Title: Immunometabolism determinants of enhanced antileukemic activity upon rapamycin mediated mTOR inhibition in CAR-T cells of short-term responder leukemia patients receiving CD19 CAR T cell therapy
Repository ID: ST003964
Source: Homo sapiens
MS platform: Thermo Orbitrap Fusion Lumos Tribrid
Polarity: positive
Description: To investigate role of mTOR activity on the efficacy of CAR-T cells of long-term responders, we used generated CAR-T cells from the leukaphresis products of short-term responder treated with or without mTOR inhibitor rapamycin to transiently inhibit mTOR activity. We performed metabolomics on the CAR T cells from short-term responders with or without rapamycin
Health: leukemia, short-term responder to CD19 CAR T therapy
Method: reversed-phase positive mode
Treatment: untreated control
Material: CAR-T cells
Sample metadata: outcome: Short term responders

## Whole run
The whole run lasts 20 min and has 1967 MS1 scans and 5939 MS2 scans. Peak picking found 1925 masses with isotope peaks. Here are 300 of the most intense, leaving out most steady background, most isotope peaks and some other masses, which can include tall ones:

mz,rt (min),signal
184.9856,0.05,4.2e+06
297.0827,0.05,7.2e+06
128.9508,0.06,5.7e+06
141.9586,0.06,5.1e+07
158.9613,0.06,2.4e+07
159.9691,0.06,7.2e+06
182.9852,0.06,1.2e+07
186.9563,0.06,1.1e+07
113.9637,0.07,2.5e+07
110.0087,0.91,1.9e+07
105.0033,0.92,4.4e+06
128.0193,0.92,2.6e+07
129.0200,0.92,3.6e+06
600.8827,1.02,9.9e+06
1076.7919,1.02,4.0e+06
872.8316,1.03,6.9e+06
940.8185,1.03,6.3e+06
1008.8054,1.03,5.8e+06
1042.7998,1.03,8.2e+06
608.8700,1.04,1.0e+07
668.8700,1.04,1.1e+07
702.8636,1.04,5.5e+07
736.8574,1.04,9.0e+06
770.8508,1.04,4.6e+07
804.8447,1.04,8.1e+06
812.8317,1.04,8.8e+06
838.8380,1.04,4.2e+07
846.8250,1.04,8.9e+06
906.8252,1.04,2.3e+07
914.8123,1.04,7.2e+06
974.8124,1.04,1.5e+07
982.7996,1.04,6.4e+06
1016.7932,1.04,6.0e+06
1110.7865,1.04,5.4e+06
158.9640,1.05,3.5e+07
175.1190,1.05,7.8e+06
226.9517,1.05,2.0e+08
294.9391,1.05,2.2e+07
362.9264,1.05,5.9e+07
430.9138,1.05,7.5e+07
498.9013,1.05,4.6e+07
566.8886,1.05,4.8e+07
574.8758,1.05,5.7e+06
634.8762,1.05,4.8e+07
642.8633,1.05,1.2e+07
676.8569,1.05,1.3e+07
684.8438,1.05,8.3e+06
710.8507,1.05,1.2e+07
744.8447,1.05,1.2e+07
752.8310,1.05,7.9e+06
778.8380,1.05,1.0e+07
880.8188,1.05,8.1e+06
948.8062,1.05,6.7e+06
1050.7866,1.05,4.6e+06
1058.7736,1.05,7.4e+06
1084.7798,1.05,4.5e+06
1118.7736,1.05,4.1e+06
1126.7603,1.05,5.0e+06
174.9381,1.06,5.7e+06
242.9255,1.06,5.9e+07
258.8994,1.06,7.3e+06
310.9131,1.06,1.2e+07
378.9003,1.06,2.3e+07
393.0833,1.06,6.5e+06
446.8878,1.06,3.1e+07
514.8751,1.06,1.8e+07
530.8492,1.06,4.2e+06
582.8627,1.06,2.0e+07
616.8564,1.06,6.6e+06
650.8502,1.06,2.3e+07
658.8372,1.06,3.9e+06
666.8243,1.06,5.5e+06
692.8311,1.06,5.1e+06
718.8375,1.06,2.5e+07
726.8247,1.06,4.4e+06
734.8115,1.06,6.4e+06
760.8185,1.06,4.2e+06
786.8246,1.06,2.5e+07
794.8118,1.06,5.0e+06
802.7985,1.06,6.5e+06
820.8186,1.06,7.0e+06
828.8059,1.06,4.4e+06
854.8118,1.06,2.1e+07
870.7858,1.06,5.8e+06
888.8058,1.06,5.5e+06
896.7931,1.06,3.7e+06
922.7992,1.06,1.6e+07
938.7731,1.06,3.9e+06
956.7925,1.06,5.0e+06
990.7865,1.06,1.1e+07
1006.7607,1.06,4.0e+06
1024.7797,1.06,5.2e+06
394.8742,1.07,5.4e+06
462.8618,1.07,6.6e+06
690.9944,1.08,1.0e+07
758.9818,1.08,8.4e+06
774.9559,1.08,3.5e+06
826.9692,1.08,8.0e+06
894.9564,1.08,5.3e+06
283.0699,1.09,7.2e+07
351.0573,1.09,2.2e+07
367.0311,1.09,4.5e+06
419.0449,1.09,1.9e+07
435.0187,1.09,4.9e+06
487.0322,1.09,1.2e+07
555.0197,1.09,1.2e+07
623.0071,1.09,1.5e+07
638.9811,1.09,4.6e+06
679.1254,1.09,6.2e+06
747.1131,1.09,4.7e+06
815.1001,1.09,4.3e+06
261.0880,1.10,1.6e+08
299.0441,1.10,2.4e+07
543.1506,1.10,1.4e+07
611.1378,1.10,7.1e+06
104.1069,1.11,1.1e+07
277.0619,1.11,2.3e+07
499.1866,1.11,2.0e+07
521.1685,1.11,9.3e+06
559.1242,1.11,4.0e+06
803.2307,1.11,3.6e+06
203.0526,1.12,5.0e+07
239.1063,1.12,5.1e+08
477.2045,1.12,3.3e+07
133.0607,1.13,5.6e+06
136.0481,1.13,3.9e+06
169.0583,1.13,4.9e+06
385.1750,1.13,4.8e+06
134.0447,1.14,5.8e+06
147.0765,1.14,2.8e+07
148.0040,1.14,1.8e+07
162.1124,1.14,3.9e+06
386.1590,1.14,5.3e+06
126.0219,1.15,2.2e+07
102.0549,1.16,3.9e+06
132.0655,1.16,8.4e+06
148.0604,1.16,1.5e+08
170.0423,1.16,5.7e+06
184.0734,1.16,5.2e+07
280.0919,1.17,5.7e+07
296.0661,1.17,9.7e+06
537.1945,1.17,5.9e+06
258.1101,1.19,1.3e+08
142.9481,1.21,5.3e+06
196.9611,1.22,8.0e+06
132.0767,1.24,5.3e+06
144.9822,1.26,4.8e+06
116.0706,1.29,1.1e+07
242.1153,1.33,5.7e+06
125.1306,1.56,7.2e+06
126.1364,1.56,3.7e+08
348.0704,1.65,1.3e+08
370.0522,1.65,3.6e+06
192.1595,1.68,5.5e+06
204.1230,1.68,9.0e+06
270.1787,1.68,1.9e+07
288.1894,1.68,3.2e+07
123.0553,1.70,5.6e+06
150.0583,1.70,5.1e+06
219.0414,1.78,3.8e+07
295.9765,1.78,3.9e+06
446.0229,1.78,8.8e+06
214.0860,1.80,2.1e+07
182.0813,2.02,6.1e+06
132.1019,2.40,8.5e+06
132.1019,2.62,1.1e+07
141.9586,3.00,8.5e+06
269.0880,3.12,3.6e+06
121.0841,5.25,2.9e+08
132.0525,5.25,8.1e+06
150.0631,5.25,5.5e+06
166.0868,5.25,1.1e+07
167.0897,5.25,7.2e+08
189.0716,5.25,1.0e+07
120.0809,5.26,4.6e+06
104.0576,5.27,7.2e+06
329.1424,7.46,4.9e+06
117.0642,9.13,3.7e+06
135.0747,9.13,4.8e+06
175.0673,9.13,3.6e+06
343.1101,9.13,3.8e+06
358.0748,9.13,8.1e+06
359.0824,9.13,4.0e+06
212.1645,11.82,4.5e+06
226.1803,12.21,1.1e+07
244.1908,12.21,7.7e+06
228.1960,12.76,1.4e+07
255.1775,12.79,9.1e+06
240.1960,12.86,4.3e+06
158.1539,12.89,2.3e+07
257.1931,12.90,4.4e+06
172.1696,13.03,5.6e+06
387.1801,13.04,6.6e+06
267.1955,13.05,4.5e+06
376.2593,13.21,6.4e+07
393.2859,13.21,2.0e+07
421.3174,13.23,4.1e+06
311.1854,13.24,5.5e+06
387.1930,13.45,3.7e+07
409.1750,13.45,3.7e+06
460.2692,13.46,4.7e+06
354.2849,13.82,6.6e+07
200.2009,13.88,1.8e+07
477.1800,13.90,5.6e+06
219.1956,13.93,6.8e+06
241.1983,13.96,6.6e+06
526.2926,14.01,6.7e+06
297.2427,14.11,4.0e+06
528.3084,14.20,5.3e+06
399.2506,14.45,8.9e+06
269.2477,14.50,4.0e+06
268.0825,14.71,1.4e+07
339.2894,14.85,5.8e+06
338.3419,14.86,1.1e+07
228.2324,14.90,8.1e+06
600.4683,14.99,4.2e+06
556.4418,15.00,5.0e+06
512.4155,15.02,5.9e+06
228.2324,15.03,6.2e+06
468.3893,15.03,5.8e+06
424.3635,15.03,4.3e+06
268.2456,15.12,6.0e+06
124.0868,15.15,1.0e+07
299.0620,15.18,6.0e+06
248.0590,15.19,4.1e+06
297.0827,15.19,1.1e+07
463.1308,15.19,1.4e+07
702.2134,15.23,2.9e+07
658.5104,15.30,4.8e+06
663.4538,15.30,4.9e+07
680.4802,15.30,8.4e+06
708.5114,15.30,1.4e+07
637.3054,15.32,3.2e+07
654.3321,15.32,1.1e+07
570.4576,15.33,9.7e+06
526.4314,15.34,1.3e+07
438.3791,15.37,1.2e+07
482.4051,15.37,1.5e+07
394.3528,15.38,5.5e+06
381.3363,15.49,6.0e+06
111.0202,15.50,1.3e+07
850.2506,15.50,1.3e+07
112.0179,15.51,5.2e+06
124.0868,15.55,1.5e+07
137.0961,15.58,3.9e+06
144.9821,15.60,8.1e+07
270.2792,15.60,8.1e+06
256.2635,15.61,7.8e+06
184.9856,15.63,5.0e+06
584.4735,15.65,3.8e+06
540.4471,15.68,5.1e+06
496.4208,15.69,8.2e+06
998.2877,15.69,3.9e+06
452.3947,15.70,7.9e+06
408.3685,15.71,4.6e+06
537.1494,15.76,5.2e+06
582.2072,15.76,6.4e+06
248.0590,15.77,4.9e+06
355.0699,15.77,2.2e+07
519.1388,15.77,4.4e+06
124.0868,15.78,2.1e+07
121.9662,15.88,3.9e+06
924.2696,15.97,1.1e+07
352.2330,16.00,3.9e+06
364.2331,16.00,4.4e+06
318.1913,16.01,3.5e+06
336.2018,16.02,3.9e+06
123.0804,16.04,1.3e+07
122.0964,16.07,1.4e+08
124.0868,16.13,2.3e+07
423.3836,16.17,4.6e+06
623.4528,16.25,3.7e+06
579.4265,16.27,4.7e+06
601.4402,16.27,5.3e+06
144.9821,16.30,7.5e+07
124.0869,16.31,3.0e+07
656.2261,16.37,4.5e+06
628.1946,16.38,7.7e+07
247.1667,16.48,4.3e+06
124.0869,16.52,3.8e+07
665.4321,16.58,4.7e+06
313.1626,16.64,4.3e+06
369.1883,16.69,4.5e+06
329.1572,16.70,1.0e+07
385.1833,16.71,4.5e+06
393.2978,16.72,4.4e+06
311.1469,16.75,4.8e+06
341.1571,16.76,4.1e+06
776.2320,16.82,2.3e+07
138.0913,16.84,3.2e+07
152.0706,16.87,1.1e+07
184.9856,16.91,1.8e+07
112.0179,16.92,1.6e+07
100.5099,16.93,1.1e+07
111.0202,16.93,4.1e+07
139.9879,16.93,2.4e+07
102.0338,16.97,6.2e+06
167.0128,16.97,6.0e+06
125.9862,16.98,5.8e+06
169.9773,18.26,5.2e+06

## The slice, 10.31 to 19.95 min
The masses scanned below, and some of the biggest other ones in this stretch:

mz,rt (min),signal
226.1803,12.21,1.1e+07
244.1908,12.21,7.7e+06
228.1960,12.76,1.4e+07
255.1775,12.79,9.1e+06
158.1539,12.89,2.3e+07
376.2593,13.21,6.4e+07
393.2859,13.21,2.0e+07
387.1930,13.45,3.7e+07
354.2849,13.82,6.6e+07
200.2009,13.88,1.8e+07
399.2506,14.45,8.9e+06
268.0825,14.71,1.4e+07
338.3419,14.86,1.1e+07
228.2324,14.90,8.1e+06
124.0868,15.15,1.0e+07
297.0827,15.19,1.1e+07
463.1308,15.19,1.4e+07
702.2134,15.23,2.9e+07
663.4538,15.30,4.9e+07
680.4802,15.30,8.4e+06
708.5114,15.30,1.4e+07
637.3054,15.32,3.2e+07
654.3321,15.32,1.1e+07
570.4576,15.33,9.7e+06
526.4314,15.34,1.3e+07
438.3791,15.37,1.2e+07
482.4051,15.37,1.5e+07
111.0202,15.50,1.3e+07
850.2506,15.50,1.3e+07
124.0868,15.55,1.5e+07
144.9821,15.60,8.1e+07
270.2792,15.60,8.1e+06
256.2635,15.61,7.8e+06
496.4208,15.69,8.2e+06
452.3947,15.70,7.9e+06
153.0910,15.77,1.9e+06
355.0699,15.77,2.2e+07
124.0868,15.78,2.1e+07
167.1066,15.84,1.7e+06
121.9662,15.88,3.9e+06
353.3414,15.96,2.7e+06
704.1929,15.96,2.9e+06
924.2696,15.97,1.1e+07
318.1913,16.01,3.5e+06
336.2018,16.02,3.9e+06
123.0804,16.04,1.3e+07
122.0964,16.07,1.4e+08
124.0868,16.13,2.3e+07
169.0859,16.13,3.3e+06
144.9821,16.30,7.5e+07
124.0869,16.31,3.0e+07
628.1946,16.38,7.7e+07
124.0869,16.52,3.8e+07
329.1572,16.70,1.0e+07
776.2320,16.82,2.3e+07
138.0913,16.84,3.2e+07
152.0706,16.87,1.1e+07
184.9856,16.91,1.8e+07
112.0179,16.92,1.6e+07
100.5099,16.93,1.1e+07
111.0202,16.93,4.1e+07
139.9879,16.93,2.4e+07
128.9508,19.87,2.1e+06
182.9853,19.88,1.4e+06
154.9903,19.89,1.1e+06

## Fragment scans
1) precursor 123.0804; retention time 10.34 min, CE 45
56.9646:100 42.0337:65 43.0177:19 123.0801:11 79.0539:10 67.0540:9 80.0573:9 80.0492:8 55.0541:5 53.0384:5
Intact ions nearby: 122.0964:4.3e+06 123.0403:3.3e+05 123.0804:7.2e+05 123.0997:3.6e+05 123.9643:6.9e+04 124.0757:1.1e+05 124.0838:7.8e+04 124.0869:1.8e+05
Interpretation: C8H11O+; most likely C8H10O as [M+H]+. No structure assigned. Much of the strong signal is not assigned to this ion. The spectrum may be mixed.

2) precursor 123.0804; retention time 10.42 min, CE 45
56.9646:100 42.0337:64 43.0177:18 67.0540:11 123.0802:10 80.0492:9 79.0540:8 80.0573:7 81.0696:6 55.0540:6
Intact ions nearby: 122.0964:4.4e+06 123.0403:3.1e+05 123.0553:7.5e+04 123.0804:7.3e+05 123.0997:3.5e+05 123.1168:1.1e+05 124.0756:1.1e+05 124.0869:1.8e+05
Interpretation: C8H11O+; most likely C8H10O as [M+H]+. No structure assigned. Much of the strong signal is not assigned to this ion. The spectrum may be mixed.

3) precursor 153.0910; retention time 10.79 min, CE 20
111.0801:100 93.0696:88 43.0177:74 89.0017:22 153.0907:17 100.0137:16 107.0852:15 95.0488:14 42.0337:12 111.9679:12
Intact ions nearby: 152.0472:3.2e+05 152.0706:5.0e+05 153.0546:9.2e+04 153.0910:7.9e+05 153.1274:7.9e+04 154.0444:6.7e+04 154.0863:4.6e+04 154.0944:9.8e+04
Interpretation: Composition C9H13O2+; not identified further. (p = 0.93).
Fragment ions:
- 153.0907: C9H13O2+ precursor
- 111.0801: C7H11O+ loss of C2H2O
- 107.0852: C8H11+ loss of CH2O2
- 95.0488: C6H7O+ loss of C3H6O
- 93.0696: C7H9+ loss of C2H4O2
- 43.0177: C2H3O+ loss of C7H10O

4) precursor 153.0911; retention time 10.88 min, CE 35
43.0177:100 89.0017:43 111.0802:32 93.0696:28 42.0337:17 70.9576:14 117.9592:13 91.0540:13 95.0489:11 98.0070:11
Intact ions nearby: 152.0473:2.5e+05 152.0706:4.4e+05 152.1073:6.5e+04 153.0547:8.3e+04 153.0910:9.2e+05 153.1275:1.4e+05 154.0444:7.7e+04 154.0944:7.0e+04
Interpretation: Composition C9H13O2+; not identified further. (p = 0.93).
Fragment ions:
- 111.0802: C7H11O+ loss of C2H2O
- 95.0489: C6H7O+ loss of C3H6O
- 93.0696: C7H9+ loss of C2H4O2
- 91.0540: C7H7+ loss of C2H6O2
- 43.0177: C2H3O+ loss of C7H10O

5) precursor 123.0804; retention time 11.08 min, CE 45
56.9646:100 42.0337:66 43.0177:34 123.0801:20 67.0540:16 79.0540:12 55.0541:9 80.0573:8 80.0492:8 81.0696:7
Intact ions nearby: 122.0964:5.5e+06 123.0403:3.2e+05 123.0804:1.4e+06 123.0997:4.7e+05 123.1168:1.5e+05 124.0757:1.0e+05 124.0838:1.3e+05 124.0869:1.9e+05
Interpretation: C8H11O+; most likely C8H10O as [M+H]+. No structure assigned. Much of the strong signal is not assigned to this ion.

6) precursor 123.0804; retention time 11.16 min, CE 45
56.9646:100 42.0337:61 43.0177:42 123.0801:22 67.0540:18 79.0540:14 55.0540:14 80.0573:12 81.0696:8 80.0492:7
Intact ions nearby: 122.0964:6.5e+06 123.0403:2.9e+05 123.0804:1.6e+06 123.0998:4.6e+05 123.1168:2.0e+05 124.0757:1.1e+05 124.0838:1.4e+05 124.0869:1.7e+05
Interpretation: C8H11O+; most likely C8H10O as [M+H]+. No structure assigned. Much of the strong signal is not assigned to this ion.

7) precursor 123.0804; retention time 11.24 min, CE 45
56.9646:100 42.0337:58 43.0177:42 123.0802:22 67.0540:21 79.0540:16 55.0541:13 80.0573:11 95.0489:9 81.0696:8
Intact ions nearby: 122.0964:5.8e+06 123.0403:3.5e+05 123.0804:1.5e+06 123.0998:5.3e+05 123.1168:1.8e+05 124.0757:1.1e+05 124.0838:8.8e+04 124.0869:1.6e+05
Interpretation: C8H11O+; most likely C8H10O as [M+H]+. No structure assigned. Much of the strong signal is not assigned to this ion.

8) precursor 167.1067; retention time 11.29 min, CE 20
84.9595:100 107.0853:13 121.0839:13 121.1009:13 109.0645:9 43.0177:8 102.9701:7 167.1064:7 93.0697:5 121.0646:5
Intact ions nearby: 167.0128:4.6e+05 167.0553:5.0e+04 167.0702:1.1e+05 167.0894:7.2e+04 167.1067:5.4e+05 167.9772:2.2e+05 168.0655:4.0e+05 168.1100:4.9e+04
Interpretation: C10H15O2+; most likely C10H14O2 as [M+H]+. No structure assigned. Much of the strong signal is not assigned to this ion. The spectrum may be mixed.

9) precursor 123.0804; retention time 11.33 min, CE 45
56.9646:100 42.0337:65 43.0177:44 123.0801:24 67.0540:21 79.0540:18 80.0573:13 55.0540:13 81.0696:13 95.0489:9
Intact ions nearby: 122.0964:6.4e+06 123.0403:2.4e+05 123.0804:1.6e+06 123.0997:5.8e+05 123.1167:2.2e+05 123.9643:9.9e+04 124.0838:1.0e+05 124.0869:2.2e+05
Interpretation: C8H11O+; most likely C8H10O as [M+H]+. No structure assigned. Much of the strong signal is not assigned to this ion.

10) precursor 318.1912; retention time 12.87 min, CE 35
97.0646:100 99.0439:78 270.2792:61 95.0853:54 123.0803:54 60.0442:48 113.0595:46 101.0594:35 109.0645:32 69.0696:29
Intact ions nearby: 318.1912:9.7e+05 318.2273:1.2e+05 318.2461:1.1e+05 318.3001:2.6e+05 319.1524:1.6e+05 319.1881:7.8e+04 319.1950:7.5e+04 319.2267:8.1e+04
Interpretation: Best ion formula, uncertain: C15H28NO6+. (p = 0.75).
Fragment ions:
- 123.0803: C8H11O+ loss of C7H17NO5
- 113.0595: C6H9O2+
- 109.0645: C7H9O+
- 101.0594: C5H9O2+
- 99.0439: C5H7O2+
- 97.0646: C6H9O+
- 95.0853: C7H11+
- 69.0696: C5H9+

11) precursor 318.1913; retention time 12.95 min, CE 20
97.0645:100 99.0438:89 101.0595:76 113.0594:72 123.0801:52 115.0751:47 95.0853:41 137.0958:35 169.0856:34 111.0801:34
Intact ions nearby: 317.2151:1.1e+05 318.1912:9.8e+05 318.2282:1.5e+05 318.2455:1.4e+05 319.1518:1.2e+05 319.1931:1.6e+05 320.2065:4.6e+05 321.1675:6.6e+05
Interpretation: Composition C15H28NO6+; not identified further. (p = 0.97).
Fragment ions:
- 169.0856: C9H13O3+ loss of C6H15NO3
- 137.0958: C9H13O+ loss of C6H15NO5
- 123.0801: C8H11O+ loss of C7H17NO5
- 115.0751: C6H11O2+
- 113.0594: C6H9O2+
- 111.0801: C7H11O+
- 101.0595: C5H9O2+
- 99.0438: C5H7O2+
- 97.0645: C6H9O+
- 95.0853: C7H11+

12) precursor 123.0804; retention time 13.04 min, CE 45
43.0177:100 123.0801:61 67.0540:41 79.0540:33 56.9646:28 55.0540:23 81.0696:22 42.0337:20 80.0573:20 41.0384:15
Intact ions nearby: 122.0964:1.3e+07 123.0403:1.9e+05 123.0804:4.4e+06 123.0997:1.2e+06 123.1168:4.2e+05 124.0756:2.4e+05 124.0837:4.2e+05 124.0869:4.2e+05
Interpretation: Composition C8H11O+; not identified further. (p = 1.00).
Fragment ions:
- 123.0801: C8H11O+ precursor
- 81.0696: C6H9+ loss of C2H2O
- 79.0540: C6H7+ loss of C2H4O
- 67.0540: C5H7+ loss of C3H4O
- 55.0540: C4H7+ loss of C4H4O
- 43.0177: C2H3O+ loss of C6H8
- 41.0384: C3H5+ loss of C5H6O

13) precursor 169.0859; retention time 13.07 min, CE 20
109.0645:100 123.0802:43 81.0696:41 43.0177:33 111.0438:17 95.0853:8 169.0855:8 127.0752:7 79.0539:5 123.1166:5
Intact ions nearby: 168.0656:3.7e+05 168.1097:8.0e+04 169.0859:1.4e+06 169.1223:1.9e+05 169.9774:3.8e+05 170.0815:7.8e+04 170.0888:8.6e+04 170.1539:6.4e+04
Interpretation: C9H13O3+; most likely C9H12O3 as [M+H]+. No structure assigned. (p = 0.83).
Fragment ions:
- 169.0855: C9H13O3+ precursor
- 127.0752: C7H11O2+ loss of C2H2O
- 123.0802: C8H11O+ loss of CH2O2
- 111.0438: C6H7O2+ loss of C3H6O
- 109.0645: C7H9O+ loss of C2H4O2
- 95.0853: C7H11+ loss of C2H2O3
- 81.0696: C6H9+ loss of C3H4O3
- 79.0539: C6H7+ loss of C3H6O3
- 43.0177: C2H3O+ loss of C7H10O2
Structure candidates for C9H12O3 [M+H]+, most likely first:
- 3-methyl-2-(3-oxobutyl)-2H-furan-5-one, CC(=O)CCC1OC(=O)C=C1C, p=27%
- 3,5-dimethyl-5-(2-oxopropyl)furan-2-one, CC(=O)CC1(C)C=C(C)C(=O)O1, p=14%
- CC(=O)CCC1=C(C)COC1=O (in silico), p=5%
- not listed, p=54%

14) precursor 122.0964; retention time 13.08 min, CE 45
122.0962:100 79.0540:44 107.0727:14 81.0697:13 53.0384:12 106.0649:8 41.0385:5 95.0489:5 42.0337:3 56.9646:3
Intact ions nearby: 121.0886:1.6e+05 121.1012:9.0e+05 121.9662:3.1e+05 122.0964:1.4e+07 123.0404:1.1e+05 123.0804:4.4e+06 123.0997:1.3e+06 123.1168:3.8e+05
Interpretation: C8H12N+; most likely C8H11N as [M+H]+. No structure assigned. (p = 0.97). Likely class: Pyridines and derivatives.
Fragment ions:
- 122.0962: C8H12N+ precursor
- 107.0727: C7H9N+•
- 106.0649: C7H8N+ loss of CH4
- 81.0697: C6H9+ loss of C2H3N
- 79.0540: C6H7+ loss of C2H5N
- 53.0384: C4H5+ loss of C4H7N
- 42.0337: C2H4N+ loss of C6H8
- 41.0385: C3H5+ loss of C5H7N
Structure candidates for C8H11N [M+H]+, most likely first:
- 2,4,6-Trimethylpyridine, Cc1cc(C)nc(C)c1, p=56%
- 2,3,6-trimethylpyridine, Cc1ccc(C)c(C)n1, p=5%
- not listed, p=39%

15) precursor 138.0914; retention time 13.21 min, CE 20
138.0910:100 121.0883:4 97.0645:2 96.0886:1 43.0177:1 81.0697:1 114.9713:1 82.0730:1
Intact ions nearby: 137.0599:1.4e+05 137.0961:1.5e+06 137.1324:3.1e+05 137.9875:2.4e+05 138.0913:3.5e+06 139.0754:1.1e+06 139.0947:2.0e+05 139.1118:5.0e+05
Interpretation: Best ion formula, uncertain: C8H12NO+. (p = 0.83).
Fragment ions:
- 138.0910: C8H12NO+ precursor
- 121.0883: C8H11N+•
- 97.0645: C6H9O+ loss of C2H3N
- 81.0697: C6H9+ loss of C2H3NO
- 43.0177: C2H3O+ loss of C6H9N

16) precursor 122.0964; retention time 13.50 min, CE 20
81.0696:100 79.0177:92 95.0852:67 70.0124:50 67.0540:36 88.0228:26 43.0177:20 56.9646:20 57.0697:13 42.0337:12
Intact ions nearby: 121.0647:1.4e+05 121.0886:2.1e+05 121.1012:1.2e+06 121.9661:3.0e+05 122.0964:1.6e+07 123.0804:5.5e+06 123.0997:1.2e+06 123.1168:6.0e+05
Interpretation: Composition C8H12N+; not identified further. (p = 0.99).
Fragment ions:
- 95.0852: C7H11+ loss of HCN
- 81.0696: C6H9+ loss of C2H3N
- 67.0540: C5H7+ loss of C3H5N
- 57.0697: C4H9+ loss of C4H3N
- 42.0337: C2H4N+ loss of C6H8

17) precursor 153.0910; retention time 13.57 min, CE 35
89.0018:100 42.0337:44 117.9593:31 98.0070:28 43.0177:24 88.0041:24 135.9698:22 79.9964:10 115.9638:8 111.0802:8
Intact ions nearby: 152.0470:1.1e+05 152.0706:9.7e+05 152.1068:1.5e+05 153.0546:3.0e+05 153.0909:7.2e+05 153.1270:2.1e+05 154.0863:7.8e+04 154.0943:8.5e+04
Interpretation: Best ion formula, uncertain: C9H13O2+. This spectrum alone may not be enough to confirm it. Much of the strong signal is not assigned to this ion.

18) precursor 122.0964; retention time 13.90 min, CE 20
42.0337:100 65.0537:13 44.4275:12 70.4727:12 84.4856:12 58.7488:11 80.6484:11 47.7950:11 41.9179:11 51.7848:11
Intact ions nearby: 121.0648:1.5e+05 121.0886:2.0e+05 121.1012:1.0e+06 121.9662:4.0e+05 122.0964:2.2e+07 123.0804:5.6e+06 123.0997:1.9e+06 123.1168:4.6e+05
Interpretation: C8H12N+; most likely C8H11N as [M+H]+. No structure assigned. Much of the strong signal is not assigned to this ion.

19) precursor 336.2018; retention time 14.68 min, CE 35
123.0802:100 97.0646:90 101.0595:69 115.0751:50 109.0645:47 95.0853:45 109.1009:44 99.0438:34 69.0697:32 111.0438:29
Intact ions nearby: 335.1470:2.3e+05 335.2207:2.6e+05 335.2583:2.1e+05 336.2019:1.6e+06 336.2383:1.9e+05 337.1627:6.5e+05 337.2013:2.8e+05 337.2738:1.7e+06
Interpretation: C15H30NO7+; most likely C15H26O7 as [M+NH4]+. No structure assigned. (p = 0.85).
Fragment ions:
- 123.0802: C8H11O+
- 115.0751: C6H11O2+
- 111.0438: C6H7O2+
- 109.1009: C8H13+
- 109.0645: C7H9O+
- 101.0595: C5H9O2+
- 99.0438: C5H7O2+
- 97.0646: C6H9O+
- 95.0853: C7H11+
- 69.0697: C5H9+

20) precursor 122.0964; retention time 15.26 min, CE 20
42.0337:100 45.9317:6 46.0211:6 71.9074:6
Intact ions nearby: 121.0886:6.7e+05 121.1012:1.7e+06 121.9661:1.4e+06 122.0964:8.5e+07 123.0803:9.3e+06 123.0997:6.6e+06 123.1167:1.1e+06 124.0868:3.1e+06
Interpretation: C8H12N+; most likely C8H11N as [M+H]+. No structure assigned. (p = 0.73).
Fragment ions:
- 42.0337: C2H4N+ loss of C6H8
Structure candidates for C8H11N [M+H]+, most likely first:
- 3,5-Xylidine, Cc1cc(C)cc(N)c1, p=26%
- 2,5-Xylidine, Cc1ccc(C)c(N)c1, p=3%
- not listed, p=71%

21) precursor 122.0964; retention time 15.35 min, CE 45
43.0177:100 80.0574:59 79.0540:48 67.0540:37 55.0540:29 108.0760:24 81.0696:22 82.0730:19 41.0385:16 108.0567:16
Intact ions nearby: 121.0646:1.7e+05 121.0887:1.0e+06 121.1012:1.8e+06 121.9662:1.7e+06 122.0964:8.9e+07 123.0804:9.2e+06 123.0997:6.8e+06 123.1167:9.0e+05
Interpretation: Best ion formula, uncertain: C8H12N+. Much of the strong signal is not assigned to this ion.

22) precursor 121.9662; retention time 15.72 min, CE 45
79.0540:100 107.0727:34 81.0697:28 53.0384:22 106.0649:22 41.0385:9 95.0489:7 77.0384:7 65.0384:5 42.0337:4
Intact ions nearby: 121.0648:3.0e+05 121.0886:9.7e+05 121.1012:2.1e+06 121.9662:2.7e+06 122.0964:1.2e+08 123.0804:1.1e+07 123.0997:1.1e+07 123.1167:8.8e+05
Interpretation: Unassigned. The spectrum may be mixed.

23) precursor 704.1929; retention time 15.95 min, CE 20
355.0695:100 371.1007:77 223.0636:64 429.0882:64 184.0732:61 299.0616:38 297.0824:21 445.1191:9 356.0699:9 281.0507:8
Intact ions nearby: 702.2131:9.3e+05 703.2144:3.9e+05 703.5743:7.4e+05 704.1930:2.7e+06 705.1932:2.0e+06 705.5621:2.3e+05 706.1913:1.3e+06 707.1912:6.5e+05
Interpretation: Likely siloxane background ion. (p = 0.95)

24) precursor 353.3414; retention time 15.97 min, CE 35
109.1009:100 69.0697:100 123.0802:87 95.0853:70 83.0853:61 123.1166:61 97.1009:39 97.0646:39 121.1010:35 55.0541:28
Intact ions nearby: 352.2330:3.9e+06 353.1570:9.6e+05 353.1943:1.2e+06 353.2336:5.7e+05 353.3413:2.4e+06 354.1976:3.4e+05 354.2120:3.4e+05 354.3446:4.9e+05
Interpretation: C23H45O2+; most likely C23H44O2 as [M+H]+. No structure assigned. (p = 0.82) The spectrum may be mixed.
Fragment ions:
- 123.1166: C9H15+
- 123.0802: C8H11O+
- 121.1010: C9H13+
- 109.1009: C8H13+
- 97.1009: C7H13+
- 97.0646: C6H9O+
- 95.0853: C7H11+
- 83.0853: C6H11+
- 69.0697: C5H9+
- 55.0541: C4H7+

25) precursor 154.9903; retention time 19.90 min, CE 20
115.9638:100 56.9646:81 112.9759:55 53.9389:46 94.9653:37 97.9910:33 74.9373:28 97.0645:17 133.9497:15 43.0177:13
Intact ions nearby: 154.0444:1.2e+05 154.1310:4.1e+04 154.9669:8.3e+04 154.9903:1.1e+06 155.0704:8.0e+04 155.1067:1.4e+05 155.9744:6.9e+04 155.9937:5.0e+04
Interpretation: Likely inorganic or metal-containing ion. (p = 0.80)

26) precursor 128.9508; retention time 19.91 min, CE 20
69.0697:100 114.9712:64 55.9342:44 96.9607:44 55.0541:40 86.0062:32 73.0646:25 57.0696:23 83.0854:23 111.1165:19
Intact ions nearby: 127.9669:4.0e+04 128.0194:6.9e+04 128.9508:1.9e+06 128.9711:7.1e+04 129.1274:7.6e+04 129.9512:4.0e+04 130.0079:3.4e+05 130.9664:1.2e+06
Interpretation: Best ion formula, uncertain: C2H3Cl2O2+. This spectrum alone may not be enough to confirm it. Much of the strong signal is not assigned to this ion.

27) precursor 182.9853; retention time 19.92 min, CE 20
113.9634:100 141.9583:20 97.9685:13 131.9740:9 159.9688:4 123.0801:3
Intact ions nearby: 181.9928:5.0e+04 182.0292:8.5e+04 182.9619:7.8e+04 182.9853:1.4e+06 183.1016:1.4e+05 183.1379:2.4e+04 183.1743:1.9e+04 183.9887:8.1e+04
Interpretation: Likely inorganic or metal-containing ion. (p = 0.80)

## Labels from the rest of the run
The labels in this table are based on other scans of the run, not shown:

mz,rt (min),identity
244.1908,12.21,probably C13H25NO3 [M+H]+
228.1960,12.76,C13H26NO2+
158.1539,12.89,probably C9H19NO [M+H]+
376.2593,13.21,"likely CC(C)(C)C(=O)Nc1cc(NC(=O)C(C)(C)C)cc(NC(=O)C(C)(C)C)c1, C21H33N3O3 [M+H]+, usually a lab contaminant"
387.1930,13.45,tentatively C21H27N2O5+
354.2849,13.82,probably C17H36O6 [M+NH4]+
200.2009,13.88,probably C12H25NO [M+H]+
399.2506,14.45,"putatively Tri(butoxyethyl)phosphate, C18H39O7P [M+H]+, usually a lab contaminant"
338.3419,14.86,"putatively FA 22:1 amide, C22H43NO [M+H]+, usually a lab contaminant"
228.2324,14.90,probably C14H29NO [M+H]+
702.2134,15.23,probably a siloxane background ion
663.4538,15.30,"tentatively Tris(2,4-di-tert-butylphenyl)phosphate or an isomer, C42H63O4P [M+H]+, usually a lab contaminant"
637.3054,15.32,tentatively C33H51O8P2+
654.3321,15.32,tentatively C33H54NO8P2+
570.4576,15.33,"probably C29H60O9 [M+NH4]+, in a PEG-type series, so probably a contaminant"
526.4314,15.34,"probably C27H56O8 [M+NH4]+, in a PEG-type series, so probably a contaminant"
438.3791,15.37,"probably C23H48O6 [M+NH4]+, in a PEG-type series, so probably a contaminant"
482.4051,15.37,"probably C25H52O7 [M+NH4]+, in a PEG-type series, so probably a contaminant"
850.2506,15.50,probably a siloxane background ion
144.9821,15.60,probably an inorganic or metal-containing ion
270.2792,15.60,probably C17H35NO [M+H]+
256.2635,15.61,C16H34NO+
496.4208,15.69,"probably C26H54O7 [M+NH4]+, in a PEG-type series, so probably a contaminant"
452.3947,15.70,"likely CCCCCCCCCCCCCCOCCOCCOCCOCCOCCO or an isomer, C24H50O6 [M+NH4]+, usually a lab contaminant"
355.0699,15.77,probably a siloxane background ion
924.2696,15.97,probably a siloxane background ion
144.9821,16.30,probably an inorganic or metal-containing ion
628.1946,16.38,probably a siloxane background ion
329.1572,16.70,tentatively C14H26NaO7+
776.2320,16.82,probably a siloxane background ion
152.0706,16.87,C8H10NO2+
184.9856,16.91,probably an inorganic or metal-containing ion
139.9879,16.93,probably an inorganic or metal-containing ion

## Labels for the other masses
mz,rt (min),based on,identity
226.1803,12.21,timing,probably [M+H-H2O]+ of the molecule that gives 244.1908 (C13H25NO3)
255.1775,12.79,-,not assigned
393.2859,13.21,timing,"probably [M+NH4]+ of the molecule that gives 376.2593 (C21H33N3O3), usually a lab contaminant"
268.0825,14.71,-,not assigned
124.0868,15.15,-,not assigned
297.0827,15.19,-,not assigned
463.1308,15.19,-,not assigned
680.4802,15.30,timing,"probably [M+NH4]+ of the molecule that gives 663.4538 (tentatively Tris(2,4-di-tert-butylphenyl)phosphate or an isomer), usually a lab contaminant"
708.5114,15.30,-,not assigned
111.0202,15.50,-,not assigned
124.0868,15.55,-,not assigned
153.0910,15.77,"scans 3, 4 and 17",C9H13O2+
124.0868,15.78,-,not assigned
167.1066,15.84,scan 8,probably C10H14O2 [M+H]+ (the spectrum may be mixed)
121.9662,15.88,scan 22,not assigned
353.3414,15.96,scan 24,probably C23H44O2 [M+H]+ (the spectrum may be mixed)
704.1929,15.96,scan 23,probably a siloxane background ion
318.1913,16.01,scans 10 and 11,tentatively C15H28NO6+
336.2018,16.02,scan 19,probably C15H26O7 [M+NH4]+
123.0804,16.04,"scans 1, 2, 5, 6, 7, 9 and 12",probably C8H10O [M+H]+ (the spectrum may be mixed)
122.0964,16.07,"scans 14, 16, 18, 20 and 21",probably C8H11N [M+H]+
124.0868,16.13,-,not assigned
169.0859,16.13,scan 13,probably C9H12O3 [M+H]+
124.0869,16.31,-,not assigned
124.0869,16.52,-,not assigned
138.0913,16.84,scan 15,tentatively C8H12NO+
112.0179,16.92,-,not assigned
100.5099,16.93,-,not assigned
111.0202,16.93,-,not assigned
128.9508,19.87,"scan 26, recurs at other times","tentatively C2H3Cl2O2+ (the spectrum may be mixed) (perhaps background, or a peak's tail)"
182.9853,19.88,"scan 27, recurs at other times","probably an inorganic or metal-containing ion (perhaps background, or a peak's tail)"
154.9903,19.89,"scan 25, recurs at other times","probably an inorganic or metal-containing ion (perhaps background, or a peak's tail)"

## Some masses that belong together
- At 12.21 min, 2 masses probably come from one molecule, C13H25NO3: 244.1908 [M+H]+ and 226.1803 [M+H-H2O]+.
- At 13.21 min, 2 masses probably come from one molecule, likely CC(C)(C)C(=O)Nc1cc(NC(=O)C(C)(C)C)cc(NC(=O)C(C)(C)C)c1 (C21H33N3O3), usually a lab contaminant: 376.2593 [M+H]+ and 393.2859 [M+NH4]+.
- At 15.30 min, 2 masses probably come from one molecule, tentatively Tris(2,4-di-tert-butylphenyl)phosphate or an isomer (C42H63O4P), usually a lab contaminant: 663.4538 [M+H]+ and 680.4802 [M+NH4]+.